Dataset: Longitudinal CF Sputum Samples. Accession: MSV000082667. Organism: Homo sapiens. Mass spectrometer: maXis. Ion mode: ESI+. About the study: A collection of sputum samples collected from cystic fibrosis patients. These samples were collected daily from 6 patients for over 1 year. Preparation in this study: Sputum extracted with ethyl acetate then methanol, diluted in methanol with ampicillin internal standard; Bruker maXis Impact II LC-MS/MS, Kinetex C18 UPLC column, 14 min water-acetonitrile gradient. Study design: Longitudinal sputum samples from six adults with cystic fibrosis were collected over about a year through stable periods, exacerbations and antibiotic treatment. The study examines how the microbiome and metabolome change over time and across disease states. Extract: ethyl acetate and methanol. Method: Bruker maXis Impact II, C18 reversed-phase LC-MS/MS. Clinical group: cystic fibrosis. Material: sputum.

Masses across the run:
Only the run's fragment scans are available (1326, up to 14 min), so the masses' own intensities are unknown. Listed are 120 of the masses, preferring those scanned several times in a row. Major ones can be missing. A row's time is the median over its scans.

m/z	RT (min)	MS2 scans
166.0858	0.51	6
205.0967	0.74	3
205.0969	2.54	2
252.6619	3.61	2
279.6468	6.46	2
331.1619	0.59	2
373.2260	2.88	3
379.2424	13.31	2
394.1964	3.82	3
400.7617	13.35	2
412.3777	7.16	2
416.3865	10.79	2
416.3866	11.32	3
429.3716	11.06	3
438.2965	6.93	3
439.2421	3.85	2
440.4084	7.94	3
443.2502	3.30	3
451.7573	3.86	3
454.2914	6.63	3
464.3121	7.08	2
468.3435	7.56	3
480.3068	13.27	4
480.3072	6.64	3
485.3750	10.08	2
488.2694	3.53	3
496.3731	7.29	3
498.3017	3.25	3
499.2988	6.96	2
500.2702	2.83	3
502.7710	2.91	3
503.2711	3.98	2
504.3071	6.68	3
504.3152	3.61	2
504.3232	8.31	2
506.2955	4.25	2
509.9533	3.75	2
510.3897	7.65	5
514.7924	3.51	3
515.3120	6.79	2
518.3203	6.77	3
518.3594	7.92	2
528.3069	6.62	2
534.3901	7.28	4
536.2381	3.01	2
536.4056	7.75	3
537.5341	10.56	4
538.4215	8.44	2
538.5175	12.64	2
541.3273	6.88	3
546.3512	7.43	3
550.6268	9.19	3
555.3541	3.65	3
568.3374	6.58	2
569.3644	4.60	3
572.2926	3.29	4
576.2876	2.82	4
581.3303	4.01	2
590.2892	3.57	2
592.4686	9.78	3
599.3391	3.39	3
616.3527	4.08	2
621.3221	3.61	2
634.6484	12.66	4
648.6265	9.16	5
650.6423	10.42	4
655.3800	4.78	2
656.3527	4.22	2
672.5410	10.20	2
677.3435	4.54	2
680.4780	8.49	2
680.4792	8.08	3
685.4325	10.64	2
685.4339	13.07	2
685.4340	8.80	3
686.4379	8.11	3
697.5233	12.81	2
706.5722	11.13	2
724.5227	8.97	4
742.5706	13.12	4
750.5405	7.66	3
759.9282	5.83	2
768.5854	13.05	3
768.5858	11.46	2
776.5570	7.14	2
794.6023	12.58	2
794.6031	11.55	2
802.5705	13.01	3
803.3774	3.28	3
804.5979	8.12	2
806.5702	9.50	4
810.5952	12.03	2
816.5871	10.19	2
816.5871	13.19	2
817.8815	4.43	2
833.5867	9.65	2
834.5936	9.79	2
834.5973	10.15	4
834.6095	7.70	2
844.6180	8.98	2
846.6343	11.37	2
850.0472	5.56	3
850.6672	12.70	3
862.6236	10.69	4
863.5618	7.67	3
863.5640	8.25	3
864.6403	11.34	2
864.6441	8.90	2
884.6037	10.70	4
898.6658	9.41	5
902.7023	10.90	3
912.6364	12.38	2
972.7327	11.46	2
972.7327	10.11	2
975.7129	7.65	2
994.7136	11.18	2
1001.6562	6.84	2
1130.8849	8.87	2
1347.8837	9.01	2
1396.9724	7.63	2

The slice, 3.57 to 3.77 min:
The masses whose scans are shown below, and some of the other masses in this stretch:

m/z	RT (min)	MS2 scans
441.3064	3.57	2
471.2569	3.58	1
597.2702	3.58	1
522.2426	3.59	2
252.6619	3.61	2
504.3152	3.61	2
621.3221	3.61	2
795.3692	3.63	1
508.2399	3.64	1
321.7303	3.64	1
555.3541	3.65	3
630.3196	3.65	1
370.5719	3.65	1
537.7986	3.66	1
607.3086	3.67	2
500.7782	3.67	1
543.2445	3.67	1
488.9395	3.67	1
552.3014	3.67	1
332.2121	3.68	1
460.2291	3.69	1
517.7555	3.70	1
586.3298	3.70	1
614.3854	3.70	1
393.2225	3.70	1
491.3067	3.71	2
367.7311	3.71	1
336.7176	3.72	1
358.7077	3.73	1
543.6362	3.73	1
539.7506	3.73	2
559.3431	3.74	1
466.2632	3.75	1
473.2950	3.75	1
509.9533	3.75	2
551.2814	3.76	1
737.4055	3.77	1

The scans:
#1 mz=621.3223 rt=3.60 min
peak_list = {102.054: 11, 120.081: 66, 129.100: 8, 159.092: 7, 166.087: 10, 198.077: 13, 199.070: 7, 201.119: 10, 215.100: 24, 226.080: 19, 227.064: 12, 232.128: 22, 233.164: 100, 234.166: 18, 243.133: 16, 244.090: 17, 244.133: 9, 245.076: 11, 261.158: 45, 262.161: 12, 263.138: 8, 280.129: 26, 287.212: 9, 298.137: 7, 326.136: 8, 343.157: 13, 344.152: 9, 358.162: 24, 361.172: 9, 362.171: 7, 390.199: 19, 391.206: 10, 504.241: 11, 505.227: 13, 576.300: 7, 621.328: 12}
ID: C29H45N6O9+; most likely C29H44N6O9 as [M+H]+. No structure assigned. Class: Carboxylic acids and derivatives.
Candidates for C29H44N6O9 [M+H]+, with the chance of each: CCC(C)C(NC(=O)C(N)Cc1ccccc1)C(=O)NC(CCC(=O)O)C(=O)NC(CC(N)=O)C(=O)NC(C(=O)O)C(C)C (in silico) (6%); CC(C)CC(NC(=O)C(N)Cc1ccccc1)C(=O)NC(CCC(=O)O)C(=O)NC(CC(N)=O)C(=O)NC(C(=O)O)C(C)C (in silico) (5%); not listed (89%)
Peak formulas, by exact mass: 621.328 precursor; 576.300 C28H42N5O8+ (loss of CH3NO); 505.227 C24H33N4O8+; 391.206 C17H31N2O8+; 362.171 C18H24N3O5+; 361.172 C14H25N4O7+; 343.157 C9H23N6O8+; 287.212 C18H27N2O+; 280.129 C13H18N3O4+; 263.138 C14H19N2O3+; 245.076 C9H13N2O6+; 244.133 C15H18NO2+; 243.133 C11H19N2O4+; 233.164 C14H21N2O+; 232.128 C9H18N3O4+; 226.080 C7H10N6O3+•; 215.100 C7H13N5O3+•; 198.077 C10H8N5+; 166.087 C9H12NO2+; 159.092 C10H11N2+; 120.081 C8H10N+; 102.054 C4H8NO2+

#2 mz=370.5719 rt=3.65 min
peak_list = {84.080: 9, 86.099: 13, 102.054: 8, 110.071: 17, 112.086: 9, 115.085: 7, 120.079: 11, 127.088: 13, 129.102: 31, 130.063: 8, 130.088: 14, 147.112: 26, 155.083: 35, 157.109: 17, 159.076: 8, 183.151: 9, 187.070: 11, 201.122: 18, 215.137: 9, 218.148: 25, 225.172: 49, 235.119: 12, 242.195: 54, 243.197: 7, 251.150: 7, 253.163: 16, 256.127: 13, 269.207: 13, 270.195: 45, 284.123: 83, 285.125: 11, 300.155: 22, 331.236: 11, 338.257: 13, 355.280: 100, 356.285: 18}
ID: Small ions: 159.076 C6H11N2O3+, 147.112 C6H15N2O2+, 129.102 C6H13N2O+, 110.071 C5H8N3+, 102.054 C4H8NO2+, 84.080 C5H10N+. Formula: undetermined. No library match.

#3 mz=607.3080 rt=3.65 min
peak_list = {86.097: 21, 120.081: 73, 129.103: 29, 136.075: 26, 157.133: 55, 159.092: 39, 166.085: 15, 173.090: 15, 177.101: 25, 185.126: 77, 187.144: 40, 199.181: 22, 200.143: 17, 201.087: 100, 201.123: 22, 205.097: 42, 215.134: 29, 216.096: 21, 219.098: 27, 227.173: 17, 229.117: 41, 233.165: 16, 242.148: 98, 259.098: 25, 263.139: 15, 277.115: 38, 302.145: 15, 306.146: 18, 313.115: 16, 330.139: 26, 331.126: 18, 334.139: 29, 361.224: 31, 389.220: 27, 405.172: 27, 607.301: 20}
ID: C28H43N6O9+; most likely C28H42N6O9 as [M+H]+. No structure assigned.
Candidates for C28H42N6O9 [M+H]+, with the chance of each: CC(C)CC(NC(=O)C(C)N)C(=O)NCC(=O)NC(Cc1ccccc1)C(=O)NC(CCC(=O)O)C(=O)NC(C)C(=O)O (in silico) (11%); not listed (89%)
Peak formulas, by exact mass: 607.301 precursor; 405.172 C14H25N6O8+; 389.220 C22H31NO5+•; 334.139 C16H20N3O5+; 330.139 C12H20N5O6+; 263.139 C14H19N2O3+; 242.148 C9H18N6O2+•; 233.165 C14H21N2O+; 229.117 C10H17N2O4+; 216.096 C6H12N6O3+•; 205.097 C11H13N2O2+; 201.123 C9H17N2O3+; 200.143 C14H18N+; 187.144 C9H19N2O2+; 177.101 C10H13N2O+; 166.085 C9H12NO2+; 157.133 C8H17N2O+; 136.075 C8H10NO+; 120.081 C8H10N+; 86.097 C5H12N+

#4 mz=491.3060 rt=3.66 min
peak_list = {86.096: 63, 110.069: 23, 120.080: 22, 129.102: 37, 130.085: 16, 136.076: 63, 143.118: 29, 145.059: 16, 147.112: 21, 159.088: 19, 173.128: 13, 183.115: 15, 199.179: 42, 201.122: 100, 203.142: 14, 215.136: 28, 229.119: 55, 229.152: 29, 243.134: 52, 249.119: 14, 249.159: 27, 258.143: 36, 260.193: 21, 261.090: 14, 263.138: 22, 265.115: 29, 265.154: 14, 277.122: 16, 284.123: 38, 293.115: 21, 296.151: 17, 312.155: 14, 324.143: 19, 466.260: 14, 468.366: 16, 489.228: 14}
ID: Small ions: 173.128 C8H17N2O2+, 147.112 C6H15N2O2+, 143.118 C7H15N2O+, 136.076 C8H10NO+, 129.102 C6H13N2O+, 120.080 C8H10N+, 86.096 C5H12N+. Formula: undetermined. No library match.

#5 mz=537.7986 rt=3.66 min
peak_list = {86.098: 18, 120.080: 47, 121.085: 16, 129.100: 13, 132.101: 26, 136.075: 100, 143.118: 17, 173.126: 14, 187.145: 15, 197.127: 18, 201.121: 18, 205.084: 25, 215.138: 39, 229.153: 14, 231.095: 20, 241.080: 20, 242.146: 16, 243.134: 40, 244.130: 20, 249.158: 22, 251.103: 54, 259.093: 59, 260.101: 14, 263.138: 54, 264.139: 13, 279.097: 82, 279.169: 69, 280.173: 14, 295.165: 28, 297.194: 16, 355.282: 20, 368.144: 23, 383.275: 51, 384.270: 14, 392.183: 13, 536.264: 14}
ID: Small ions: 143.118 C7H15N2O+, 136.075 C8H10NO+, 132.101 C6H14NO2+, 120.080 C8H10N+. Formula: undetermined. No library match.

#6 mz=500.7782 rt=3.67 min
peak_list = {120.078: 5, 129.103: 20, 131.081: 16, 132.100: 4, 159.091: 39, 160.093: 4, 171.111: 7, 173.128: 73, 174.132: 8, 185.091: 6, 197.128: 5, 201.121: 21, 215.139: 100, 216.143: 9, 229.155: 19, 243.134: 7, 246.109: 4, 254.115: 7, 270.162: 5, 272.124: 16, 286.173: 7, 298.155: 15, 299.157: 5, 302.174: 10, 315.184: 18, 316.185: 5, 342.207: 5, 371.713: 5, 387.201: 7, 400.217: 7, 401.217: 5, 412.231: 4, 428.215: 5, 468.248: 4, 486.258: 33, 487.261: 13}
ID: Small ions: 159.091 C10H11N2+, 131.081 C5H11N2O2+, 129.103 C6H13N2O+. Formula: undetermined. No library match.

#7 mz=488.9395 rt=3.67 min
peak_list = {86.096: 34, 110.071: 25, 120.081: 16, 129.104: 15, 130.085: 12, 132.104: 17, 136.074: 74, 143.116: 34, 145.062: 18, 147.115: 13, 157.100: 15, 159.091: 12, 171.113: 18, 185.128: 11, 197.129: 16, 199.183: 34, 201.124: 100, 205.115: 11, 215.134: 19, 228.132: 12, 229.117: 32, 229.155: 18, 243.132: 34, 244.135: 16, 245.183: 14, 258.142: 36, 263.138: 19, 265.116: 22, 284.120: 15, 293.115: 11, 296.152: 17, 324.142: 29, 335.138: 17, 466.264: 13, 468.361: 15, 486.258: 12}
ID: Small ions: 171.113 C8H15N2O2+, 159.091 C10H11N2+, 157.100 C12H13+, 120.081 C8H10N+, 110.071 C5H8N3+, 86.096 C5H12N+. Formula: undetermined. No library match.

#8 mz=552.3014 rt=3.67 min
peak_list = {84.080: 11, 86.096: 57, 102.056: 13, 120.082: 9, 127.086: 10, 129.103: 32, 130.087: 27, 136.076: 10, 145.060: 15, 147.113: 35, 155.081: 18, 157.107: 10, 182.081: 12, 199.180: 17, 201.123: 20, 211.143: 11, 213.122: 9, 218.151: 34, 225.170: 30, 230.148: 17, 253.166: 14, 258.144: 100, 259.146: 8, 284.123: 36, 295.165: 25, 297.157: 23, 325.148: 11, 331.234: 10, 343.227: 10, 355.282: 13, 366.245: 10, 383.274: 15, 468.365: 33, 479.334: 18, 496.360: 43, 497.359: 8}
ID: Best ion formula, uncertain: C26H42N5O8+.
Peak formulas, by exact mass: 343.227 C22H31O3+; 295.165 C15H23N2O4+; 284.123 C12H18N3O5+; 258.144 C11H20N3O4+; 253.166 C12H21N4O2+; 225.170 C11H21N4O+; 213.122 C10H17N2O3+; 211.143 C11H19N2O2+; 201.123 C9H17N2O3+; 199.180 C11H23N2O+; 182.081 C9H12NO3+; 155.081 C7H11N2O2+; 147.113 C6H15N2O2+; 145.060 C5H9N2O3+; 136.076 C8H10NO+; 130.087 C6H12NO2+; 127.086 C6H11N2O+; 86.096 C5H12N+; 84.080 C5H10N+

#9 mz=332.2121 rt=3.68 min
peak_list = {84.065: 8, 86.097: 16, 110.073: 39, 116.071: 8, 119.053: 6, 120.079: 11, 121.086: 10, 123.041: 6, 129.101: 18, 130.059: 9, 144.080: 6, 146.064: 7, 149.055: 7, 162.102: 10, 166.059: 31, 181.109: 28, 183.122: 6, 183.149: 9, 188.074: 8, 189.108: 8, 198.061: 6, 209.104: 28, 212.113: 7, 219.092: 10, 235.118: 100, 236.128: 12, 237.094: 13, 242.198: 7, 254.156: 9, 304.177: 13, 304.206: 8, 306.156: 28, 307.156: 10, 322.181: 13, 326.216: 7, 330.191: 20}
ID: Small ions: 144.080 C10H10N+, 121.086 C5H13O3+, 86.097 C5H12N+. Formula: undetermined. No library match.

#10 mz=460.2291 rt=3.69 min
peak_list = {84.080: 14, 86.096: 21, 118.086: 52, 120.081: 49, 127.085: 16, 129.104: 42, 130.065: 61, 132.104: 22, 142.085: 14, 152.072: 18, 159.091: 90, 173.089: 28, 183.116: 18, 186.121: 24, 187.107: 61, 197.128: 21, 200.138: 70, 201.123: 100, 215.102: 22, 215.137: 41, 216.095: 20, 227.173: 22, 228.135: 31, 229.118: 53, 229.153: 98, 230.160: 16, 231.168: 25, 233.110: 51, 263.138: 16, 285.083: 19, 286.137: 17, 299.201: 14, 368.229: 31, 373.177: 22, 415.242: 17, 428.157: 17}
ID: Small ions: 159.091 C10H11N2+, 130.065 C9H8N+, 120.081 C8H10N+, 118.086 C5H12NO2+, 86.096 C5H12N+. Formula: undetermined. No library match.

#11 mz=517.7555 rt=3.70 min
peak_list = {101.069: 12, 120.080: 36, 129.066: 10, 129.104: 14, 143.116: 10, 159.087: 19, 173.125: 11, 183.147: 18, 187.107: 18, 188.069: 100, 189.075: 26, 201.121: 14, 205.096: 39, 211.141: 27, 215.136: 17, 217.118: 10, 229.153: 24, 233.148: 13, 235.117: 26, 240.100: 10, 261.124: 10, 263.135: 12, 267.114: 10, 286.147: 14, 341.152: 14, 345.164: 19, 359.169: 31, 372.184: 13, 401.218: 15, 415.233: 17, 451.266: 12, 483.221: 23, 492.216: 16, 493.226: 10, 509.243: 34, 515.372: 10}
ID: Small ions: 129.066 C5H9N2O2+, 120.080 C8H10N+. Formula: undetermined. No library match.

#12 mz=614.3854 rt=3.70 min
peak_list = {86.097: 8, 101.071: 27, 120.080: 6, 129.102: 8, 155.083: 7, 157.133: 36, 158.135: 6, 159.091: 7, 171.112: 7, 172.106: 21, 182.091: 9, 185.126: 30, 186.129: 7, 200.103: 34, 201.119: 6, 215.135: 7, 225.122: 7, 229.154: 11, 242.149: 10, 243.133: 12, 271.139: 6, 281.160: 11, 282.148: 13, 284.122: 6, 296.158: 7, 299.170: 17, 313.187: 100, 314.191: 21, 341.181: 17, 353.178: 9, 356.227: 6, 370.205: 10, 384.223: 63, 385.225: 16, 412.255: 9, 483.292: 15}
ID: Tentatively CCC(C)C(NC(=O)C(NC(=O)C(C)NC(=O)C(C)N)C(C)C)C(=O)NC(CCC(N)=O)C(=O)NC(CC(C)C)C(=O)O or a related isomer (C28H51N7O8, [M+H]+). Class: Carboxylic acids and derivatives.
Peak formulas, by exact mass: 412.255 C19H34N5O5+; 384.223 C17H30N5O5+; 353.178 C11H25N6O7+; 341.181 C15H25N4O5+; 313.187 C14H25N4O4+; 282.148 C18H20NO2+; 281.160 C13H21N4O3+; 243.133 C11H19N2O4+; 242.149 C11H20N3O3+; 229.154 C11H21N2O3+; 200.103 C8H14N3O3+; 171.112 C8H15N2O2+; 159.091 C10H11N2+; 157.133 C8H17N2O+; 129.102 C6H13N2O+; 120.080 C8H10N+; 101.071 C4H9N2O+; 86.097 C5H12N+

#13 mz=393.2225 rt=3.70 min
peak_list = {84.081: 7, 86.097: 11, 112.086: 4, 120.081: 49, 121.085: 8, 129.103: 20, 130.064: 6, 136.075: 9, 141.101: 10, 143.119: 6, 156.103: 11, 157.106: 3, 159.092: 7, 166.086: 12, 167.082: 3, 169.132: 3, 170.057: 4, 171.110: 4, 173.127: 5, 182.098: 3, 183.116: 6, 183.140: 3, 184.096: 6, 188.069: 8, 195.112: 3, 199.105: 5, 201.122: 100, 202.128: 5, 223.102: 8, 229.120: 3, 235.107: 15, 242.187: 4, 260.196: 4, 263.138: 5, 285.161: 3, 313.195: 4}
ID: Small ions: 166.086 C9H12NO2+, 159.092 C10H11N2+, 136.075 C8H10NO+, 130.064 C9H8N+, 120.081 C8H10N+, 84.081 C5H10N+. Formula: undetermined. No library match.

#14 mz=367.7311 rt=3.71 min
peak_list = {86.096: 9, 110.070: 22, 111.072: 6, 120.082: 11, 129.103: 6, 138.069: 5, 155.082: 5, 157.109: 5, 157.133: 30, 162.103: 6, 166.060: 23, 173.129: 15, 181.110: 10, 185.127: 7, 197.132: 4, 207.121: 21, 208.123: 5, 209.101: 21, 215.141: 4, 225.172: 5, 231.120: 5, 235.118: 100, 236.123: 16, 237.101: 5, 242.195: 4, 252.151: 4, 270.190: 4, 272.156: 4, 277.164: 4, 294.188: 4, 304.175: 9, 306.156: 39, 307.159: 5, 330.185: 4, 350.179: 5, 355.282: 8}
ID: Small ions: 157.133 C8H17N2O+, 86.096 C5H12N+. Formula: undetermined. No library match.

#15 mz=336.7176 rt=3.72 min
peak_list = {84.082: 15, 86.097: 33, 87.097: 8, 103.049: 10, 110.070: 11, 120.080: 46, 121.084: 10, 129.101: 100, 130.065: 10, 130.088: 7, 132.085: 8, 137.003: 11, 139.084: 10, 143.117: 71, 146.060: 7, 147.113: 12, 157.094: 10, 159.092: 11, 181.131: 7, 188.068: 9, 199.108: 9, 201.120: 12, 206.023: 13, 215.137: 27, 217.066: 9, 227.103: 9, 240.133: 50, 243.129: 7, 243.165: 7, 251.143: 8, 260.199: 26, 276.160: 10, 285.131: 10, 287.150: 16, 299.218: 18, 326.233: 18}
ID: Small ions: 130.065 C9H8N+. Formula: undetermined. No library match.

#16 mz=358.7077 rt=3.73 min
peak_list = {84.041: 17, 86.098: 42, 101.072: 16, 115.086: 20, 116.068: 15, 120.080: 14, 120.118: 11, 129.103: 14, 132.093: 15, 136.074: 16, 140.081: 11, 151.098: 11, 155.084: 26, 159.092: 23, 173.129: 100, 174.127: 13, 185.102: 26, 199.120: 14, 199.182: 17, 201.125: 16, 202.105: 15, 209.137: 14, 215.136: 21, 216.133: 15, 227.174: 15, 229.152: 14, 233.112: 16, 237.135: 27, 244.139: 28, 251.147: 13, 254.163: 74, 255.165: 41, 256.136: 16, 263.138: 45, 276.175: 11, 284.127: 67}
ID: Small ions: 140.081 C6H10N3O+, 120.080 C8H10N+, 115.086 C5H11N2O+. Formula: undetermined. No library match.

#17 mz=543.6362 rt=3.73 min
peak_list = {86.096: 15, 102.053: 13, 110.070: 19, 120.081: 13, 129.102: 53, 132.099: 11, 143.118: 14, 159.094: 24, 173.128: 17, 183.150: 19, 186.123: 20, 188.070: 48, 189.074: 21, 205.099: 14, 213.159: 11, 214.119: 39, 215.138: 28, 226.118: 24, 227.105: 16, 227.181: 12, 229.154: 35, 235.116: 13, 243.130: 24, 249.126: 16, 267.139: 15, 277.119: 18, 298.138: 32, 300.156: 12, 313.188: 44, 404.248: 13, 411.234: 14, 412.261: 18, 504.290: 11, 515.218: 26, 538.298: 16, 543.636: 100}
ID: Small ions: 173.128 C8H17N2O2+, 143.118 C7H15N2O+, 129.102 C6H13N2O+, 110.070 C5H8N3+, 86.096 C5H12N+. Formula: undetermined. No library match.

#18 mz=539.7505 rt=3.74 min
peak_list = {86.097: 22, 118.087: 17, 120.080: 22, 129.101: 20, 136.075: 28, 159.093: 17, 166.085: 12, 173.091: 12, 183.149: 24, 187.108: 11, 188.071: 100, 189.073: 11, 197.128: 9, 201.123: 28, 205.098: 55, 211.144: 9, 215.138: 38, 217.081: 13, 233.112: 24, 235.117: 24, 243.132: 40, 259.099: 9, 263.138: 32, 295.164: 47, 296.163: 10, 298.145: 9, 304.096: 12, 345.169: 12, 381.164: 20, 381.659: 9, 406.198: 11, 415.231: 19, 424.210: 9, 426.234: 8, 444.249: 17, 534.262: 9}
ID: Small ions: 120.080 C8H10N+, 86.097 C5H12N+. Formula: undetermined. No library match.

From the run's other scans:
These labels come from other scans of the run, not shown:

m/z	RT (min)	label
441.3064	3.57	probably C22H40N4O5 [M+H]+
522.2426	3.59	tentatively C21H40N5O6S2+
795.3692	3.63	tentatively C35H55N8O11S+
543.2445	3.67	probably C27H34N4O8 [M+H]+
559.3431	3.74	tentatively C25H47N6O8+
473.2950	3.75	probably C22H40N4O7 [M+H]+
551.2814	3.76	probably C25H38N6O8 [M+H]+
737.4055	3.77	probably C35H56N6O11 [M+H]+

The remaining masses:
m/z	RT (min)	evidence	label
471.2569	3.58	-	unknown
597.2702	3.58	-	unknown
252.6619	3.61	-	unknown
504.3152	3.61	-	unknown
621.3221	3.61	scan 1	probably C29H44N6O9 [M+H]+
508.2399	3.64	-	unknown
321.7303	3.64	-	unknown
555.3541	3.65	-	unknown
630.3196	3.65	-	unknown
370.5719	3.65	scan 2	unknown
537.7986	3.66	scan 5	unknown
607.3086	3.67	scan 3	probably C28H42N6O9 [M+H]+
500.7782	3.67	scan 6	unknown
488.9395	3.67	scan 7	unknown
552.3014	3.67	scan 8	tentatively C26H42N5O8+
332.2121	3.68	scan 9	unknown
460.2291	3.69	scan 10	unknown
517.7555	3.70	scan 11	unknown
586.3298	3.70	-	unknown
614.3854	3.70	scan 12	tentatively CCC(C)C(NC(=O)C(NC(=O)C(C)NC(=O)C(C)N)C(C)C)C(=O)NC(CCC(N)=O)C(=O)NC(CC(C)C)C(=O)O or an isomer, C28H51N7O8 [M+H]+
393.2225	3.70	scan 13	unknown
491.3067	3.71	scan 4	unknown
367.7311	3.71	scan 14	unknown
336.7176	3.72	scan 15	unknown
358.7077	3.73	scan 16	unknown
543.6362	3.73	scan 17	unknown
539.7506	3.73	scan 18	unknown
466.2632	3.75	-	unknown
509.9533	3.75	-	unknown